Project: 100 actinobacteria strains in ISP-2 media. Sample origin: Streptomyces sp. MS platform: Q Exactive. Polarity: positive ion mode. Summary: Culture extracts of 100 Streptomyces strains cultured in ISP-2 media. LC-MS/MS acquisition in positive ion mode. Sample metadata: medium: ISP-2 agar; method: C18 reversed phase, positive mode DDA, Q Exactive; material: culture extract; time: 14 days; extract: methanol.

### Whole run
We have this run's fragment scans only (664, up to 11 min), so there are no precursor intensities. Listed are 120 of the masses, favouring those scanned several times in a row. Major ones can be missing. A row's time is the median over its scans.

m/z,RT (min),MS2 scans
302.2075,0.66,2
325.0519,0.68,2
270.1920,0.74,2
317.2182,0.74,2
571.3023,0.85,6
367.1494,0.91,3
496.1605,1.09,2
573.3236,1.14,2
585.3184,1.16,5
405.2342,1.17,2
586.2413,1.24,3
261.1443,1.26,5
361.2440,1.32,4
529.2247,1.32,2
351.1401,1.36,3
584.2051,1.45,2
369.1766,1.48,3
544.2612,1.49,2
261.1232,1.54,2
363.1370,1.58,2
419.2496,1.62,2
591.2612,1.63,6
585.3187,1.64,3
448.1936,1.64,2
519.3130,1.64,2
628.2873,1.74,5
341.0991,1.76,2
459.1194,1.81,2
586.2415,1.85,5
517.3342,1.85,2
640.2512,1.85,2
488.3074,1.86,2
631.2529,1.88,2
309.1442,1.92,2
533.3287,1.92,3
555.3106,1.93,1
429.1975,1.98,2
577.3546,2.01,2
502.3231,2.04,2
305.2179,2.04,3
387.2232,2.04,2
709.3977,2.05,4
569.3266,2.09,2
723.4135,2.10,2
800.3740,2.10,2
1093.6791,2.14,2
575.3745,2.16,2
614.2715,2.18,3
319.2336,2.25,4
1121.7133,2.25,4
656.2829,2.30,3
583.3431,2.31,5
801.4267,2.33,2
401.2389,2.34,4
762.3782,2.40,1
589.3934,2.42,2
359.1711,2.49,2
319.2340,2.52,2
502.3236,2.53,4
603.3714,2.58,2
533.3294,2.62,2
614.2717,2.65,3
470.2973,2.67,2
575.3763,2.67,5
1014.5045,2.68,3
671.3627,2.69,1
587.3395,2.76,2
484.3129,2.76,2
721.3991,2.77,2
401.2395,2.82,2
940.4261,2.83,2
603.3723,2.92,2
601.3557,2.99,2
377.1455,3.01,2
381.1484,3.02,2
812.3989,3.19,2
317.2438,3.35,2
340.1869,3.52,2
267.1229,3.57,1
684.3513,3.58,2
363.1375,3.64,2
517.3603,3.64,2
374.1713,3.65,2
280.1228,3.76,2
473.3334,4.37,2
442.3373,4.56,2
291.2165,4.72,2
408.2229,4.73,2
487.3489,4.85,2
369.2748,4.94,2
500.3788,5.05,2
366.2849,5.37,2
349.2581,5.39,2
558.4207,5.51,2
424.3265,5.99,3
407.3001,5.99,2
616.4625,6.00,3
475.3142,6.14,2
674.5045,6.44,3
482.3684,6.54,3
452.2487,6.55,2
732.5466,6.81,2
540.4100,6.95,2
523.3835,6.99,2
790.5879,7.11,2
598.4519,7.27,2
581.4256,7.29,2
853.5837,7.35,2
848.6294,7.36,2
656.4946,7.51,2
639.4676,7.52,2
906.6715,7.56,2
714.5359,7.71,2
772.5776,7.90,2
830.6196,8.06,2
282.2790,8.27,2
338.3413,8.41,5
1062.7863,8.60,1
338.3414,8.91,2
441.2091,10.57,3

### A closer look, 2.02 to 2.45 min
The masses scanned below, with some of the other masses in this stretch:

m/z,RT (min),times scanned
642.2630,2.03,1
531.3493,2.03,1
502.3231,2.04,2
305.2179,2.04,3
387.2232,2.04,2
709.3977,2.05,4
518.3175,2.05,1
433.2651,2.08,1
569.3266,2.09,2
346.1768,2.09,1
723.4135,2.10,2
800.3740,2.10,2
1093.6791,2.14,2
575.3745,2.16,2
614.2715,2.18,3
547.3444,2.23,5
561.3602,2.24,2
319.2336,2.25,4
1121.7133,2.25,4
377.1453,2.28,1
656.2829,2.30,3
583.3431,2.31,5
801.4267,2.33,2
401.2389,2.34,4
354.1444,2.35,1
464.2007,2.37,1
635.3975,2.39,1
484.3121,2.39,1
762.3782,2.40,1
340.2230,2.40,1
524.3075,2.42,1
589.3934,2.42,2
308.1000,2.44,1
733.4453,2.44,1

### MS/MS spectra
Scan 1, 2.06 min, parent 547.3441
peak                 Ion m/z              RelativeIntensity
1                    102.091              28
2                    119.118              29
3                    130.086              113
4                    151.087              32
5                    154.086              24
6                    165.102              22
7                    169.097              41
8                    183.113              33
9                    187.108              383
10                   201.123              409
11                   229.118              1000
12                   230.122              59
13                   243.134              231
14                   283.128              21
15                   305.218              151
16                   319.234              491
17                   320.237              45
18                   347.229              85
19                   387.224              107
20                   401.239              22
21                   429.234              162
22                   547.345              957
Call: Composition C24H47N6O8+; not identified further. Estimated probability 1.00.
Peaks: 547.345: precursor; 429.234: C19H33N4O7+; 387.224: C17H31N4O6+; 347.229: C15H31N4O5+; 319.234: C14H31N4O4+; 305.218: C13H29N4O4+; 243.134: C11H19N2O4+; 229.118: C10H17N2O4+; 201.123: C9H17N2O3+; 187.108: C8H15N2O3+; 169.097: C8H13N2O2+; 130.086: C6H12NO2+

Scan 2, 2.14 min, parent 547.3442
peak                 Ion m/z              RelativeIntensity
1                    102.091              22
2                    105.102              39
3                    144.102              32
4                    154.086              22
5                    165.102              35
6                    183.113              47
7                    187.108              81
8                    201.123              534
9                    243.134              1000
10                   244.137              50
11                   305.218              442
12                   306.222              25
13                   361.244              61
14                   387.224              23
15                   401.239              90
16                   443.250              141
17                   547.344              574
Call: Composition C24H47N6O8+; not identified further. Estimated probability 1.00. Likely class: Fatty Acyls.
Peaks: 547.344: precursor; 443.250: C20H35N4O7+; 401.239: C18H33N4O6+; 361.244: C16H33N4O5+; 305.218: C13H29N4O4+; 243.134: C11H19N2O4+; 201.123: C9H17N2O3+; 187.108: C8H15N2O3+; 183.113: C9H15N2O2+

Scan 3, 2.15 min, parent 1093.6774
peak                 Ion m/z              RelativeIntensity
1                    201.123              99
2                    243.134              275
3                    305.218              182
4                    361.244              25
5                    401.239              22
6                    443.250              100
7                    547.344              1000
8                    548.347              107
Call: Ion formula probably C48H93N12O16+. Another ion of the same compound would help confirm this. Much of the strong signal is not assigned to this ion.

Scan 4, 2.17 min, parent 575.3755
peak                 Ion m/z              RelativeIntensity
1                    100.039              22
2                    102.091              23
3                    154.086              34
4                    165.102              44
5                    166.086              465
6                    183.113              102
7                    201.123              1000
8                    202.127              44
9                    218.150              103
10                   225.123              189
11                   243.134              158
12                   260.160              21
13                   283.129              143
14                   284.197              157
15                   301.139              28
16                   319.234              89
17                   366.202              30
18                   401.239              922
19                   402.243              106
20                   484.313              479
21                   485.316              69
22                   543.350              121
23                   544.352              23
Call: Likely formula C26H50N6O8 ([M+H]+, ion C26H51N6O8+). Estimated probability 0.99.
Peaks: 543.350: C25H47N6O7+ loss of CH4O; 484.313: C23H42N5O6+ loss of C3H9NO2; 401.239: C18H33N4O6+; 319.234: C14H31N4O4+; 284.197: C14H26N3O3+; 283.129: C13H19N2O5+; 243.134: C11H19N2O4+; 225.123: C11H17N2O3+; 218.150: C9H20N3O3+; 201.123: C9H17N2O3+; 183.113: C9H15N2O2+; 166.086: C9H12NO2+; 165.102: C9H13N2O+

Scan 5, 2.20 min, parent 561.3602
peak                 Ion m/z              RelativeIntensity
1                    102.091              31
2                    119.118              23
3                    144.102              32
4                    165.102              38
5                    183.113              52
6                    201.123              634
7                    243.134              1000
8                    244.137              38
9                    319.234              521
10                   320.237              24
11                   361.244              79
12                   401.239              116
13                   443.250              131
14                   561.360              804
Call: C25H48N6O8, seen as [M+H]+. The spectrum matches deferoxamine, CC(=O)N(O)CCCCCNC(=O)CCC(=O)N(O)CCCCCNC(=O)CCC(=O)N(O)CCCCCN (MSI level 2).
Peaks: 561.360: precursor; 443.250: C20H35N4O7+; 401.239: C18H33N4O6+; 361.244: C16H33N4O5+; 319.234: C14H31N4O4+ (piece *N(O)CCCCCNC(=O)CCC(=O)N(O)CCCCCN); 243.134: C11H19N2O4+ (piece *C(=O)CCC(=O)NCCCCCN(O)C(C)=O); 201.123: C9H17N2O3+; 183.113: C9H15N2O2+; 165.102: C9H13N2O+; 144.102: C7H14NO2+ (piece *CCCCCN(O)C(C)=O); 119.118: C5H15N2O+ (piece *N(O)CCCCCN); 102.091: C5H12NO+

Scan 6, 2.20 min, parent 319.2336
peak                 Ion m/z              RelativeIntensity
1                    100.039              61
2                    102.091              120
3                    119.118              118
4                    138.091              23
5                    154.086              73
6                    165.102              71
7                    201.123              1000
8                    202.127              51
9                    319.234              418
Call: Composition C14H31N4O4+; not identified further. Possibly formed in the source. Estimated probability 0.93.
Peaks: 319.234: precursor; 201.123: C9H17N2O3+; 165.102: C9H13N2O+; 154.086: C8H12NO2+; 119.118: C5H15N2O+; 102.091: C5H12NO+; 100.039: C4H6NO2+

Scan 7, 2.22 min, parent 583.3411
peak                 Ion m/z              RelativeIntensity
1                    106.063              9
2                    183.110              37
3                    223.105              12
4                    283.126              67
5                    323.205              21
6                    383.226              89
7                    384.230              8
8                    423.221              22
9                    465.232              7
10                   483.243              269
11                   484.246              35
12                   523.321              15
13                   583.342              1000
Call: deferoxamine, CC(=O)N(O)CCCCCNC(=O)CCC(=O)N(O)CCCCCNC(=O)CCC(=O)N(O)CCCCCN or a close isomer (C25H48N6O8, [M+Na]+). Estimated probability 1.00. Likely class: Fatty Acyls.
Candidates for C25H48N6O8 [M+Na]+, with the chance of each: deferoxamine, CC(=O)N(O)CCCCCNC(=O)CCC(=O)N(O)CCCCCNC(=O)CCC(=O)N(O)CCCCCN 36%; CCCC(CNC(=O)CCC(=O)N(O)CCCCCN)N(O)C(=O)CCC(=O)NCCCCCN(O)C(C)=O 10%; CCC(=O)N(C(=O)N(O)CCCCCN)C(CC)CCN(O)C(=O)CCC(=O)NCCCCCN(O)C(C)=O 9%; CC(=O)ONCCCCCNC(=O)CCC(=O)N(O)CCCCCNC(=O)CCC(=O)N(O)CCCCCN 8%; none of these 37%
Peaks: 583.342: precursor; 523.321: C23H44N6NaO6+ loss of C2H4O2; 483.243: C20H36N4NaO8+; 383.226: C16H32N4NaO5+; 283.126: C11H20N2NaO5+; 223.105: C9H16N2NaO3+; 183.110: C7H16N2NaO2+

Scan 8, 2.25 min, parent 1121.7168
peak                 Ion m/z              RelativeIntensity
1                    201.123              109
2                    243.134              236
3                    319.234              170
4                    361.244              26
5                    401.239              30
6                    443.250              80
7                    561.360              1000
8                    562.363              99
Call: Elutes with scan 7, and together they fit one molecule, C25H48N6O8, as [M+Na]+ there and [2M+H]+ here. That would make the ion C50H97N12O16+.

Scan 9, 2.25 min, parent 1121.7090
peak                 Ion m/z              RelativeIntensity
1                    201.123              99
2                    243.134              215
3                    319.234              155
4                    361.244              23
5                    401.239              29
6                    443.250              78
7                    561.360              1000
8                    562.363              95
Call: Elutes with scan 7, and the two masses fit one molecule, C25H48N6O8, as [M+Na]+ there and [2M+H]+ here. The ion is then C50H97N12O16+.

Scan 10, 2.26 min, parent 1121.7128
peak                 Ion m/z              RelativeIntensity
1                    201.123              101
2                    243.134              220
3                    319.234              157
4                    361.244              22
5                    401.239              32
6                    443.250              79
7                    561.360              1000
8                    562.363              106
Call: Elutes with scan 7, and together they fit one molecule, C25H48N6O8, as [M+Na]+ there and [2M+H]+ here. That would make the ion C50H97N12O16+.

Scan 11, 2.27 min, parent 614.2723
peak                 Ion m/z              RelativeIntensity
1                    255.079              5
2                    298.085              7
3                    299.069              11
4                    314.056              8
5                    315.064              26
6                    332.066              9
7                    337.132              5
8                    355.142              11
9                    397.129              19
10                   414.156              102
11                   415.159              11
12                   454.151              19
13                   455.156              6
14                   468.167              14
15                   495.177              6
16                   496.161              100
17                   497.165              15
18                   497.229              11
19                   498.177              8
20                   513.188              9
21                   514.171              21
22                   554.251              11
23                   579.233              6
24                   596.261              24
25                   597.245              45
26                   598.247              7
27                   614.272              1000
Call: Formula candidates: C31H40N3O10+ 0.12. Precursor loses NH3 to 597.245, H2O to 596.261, C2H4O2 to 554.251.

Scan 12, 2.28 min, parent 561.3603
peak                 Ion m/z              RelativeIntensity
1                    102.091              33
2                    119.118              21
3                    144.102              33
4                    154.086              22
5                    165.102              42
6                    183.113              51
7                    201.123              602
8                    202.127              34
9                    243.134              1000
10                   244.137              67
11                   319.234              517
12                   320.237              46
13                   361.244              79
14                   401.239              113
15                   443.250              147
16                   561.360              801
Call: deferoxamine, C25H48N6O8, [M+H]+, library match (level 2). SMILES CC(=O)N(O)CCCCCNC(=O)CCC(=O)N(O)CCCCCNC(=O)CCC(=O)N(O)CCCCCN A positional isomer or stereoisomer could give the same spectrum.
Peaks: 561.360: precursor; 443.250: C20H35N4O7+; 401.239: C18H33N4O6+; 361.244: C16H33N4O5+; 319.234: C14H31N4O4+ (piece *N(O)CCCCCNC(=O)CCC(=O)N(O)CCCCCN); 243.134: C11H19N2O4+ (piece *C(=O)CCC(=O)NCCCCCN(O)C(C)=O); 201.123: C9H17N2O3+; 183.113: C9H15N2O2+; 165.102: C9H13N2O+; 154.086: C8H12NO2+; 144.102: C7H14NO2+ (piece *CCCCCN(O)C(C)=O); 119.118: C5H15N2O+ (piece *N(O)CCCCCN); 102.091: C5H12NO+

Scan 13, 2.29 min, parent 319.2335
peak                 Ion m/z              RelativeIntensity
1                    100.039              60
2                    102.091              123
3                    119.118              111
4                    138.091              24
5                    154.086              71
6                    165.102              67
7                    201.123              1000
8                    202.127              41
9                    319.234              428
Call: Composition C14H31N4O4+; not identified further. Possibly formed in the source. Estimated probability 0.93.
Peaks: 319.234: precursor; 201.123: C9H17N2O3+; 165.102: C9H13N2O+; 154.086: C8H12NO2+; 119.118: C5H15N2O+; 102.091: C5H12NO+; 100.039: C4H6NO2+

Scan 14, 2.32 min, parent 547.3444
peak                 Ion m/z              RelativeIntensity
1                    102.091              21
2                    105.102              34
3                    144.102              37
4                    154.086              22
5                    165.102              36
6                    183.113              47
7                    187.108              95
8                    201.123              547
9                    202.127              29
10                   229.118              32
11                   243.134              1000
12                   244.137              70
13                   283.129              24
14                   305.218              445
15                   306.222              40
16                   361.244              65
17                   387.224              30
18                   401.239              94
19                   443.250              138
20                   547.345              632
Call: Tentatively CC(=O)N(O)CCCCCNC(=O)CCC(=O)N(O)CCCCCNC(=O)CCC(=O)N(O)CCCCN (C24H46N6O8, [M+H]+). Estimated probability 0.52.
Candidates for C24H46N6O8 [M+H]+, with the chance of each: CC(=O)N(O)CCCCCNC(=O)CCC(=O)N(O)CCCCCNC(=O)CCC(=O)N(O)CCCCN 52%; none of these 48%
Peaks: 547.345: precursor; 443.250: C20H35N4O7+; 401.239: C18H33N4O6+; 361.244: C16H33N4O5+; 305.218: C13H29N4O4+; 243.134: C11H19N2O4+; 201.123: C9H17N2O3+; 187.108: C8H15N2O3+; 183.113: C9H15N2O2+

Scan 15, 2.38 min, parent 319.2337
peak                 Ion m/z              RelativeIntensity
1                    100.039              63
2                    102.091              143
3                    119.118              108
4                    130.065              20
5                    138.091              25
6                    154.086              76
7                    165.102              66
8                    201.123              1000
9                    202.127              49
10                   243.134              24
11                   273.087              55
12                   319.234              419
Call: Composition C14H31N4O4+; not identified further. Possibly formed in the source. Estimated probability 0.93.
Peaks: 319.234: precursor; 201.123: C9H17N2O3+; 165.102: C9H13N2O+; 154.086: C8H12NO2+; 119.118: C5H15N2O+; 102.091: C5H12NO+; 100.039: C4H6NO2+

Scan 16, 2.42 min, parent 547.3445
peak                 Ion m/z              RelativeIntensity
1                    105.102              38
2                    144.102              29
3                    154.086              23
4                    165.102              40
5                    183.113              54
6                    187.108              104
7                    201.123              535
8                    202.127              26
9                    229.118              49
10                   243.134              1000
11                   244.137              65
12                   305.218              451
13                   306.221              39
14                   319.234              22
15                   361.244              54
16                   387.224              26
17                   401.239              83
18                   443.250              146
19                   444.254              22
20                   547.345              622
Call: Tentatively CC(=O)N(O)CCCCCNC(=O)CCC(=O)N(O)CCCCCNC(=O)CCC(=O)N(O)CCCCN (C24H46N6O8, [M+H]+). Estimated probability 0.52.
Candidates for C24H46N6O8 [M+H]+, with the chance of each: CC(=O)N(O)CCCCCNC(=O)CCC(=O)N(O)CCCCCNC(=O)CCC(=O)N(O)CCCCN 52%; none of these 48%
Peaks: 547.345: precursor; 443.250: C20H35N4O7+; 401.239: C18H33N4O6+; 361.244: C16H33N4O5+; 305.218: C13H29N4O4+; 243.134: C11H19N2O4+; 229.118: C10H17N2O4+; 201.123: C9H17N2O3+; 187.108: C8H15N2O3+; 183.113: C9H15N2O2+

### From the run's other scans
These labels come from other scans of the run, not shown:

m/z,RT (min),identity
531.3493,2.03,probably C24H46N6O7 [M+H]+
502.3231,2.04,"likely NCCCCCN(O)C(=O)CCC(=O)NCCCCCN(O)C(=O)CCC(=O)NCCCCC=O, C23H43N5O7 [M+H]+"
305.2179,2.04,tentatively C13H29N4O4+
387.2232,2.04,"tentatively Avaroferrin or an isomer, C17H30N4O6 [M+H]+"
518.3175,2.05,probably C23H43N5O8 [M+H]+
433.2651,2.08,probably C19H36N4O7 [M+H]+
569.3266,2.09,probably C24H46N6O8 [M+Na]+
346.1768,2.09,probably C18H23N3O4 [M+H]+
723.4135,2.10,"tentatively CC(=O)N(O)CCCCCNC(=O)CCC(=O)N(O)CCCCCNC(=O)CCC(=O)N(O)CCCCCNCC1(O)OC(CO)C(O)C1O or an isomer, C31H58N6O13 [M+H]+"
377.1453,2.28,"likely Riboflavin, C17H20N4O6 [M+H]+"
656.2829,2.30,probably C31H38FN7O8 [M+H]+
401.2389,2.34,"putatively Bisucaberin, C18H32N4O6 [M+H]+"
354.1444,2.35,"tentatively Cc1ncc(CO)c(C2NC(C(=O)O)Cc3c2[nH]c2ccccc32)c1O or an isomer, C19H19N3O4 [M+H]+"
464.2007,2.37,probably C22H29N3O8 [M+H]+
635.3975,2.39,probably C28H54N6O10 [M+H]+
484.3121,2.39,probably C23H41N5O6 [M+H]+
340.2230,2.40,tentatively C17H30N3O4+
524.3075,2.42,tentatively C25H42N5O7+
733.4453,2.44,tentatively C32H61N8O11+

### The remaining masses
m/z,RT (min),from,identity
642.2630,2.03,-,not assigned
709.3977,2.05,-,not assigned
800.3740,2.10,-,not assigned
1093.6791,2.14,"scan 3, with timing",probably [2M+H]+ of the molecule that gives 569.3266 (C24H46N6O8)
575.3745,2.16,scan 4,probably C26H50N6O8 [M+H]+
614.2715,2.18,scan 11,not assigned
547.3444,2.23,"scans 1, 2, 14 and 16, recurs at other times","tentatively CC(=O)N(O)CCCCCNC(=O)CCC(=O)N(O)CCCCCNC(=O)CCC(=O)N(O)CCCCN, C24H46N6O8 [M+H]+ (perhaps background, or a peak's tail)"
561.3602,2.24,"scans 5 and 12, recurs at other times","putatively deferoxamine, C25H48N6O8 [M+H]+ (perhaps background, or a peak's tail)"
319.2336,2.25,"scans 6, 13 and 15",C14H31N4O4+
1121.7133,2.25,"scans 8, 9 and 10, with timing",probably [2M+H]+ of the molecule that gives 583.3431 (deferoxamine or an isomer)
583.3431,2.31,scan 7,"deferoxamine or an isomer, C25H48N6O8 [M+Na]+"
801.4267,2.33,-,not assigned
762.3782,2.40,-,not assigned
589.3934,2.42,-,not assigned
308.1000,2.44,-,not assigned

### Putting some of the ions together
- At 2.09 min, 2 masses probably come from one molecule, C24H46N6O8: 569.3266 [M+Na]+ and 1093.6791 [2M+H]+.
- At 2.31 min, 2 masses probably come from one molecule, deferoxamine or an isomer (C25H48N6O8): 583.3431 [M+Na]+ and 1121.7133 [2M+H]+.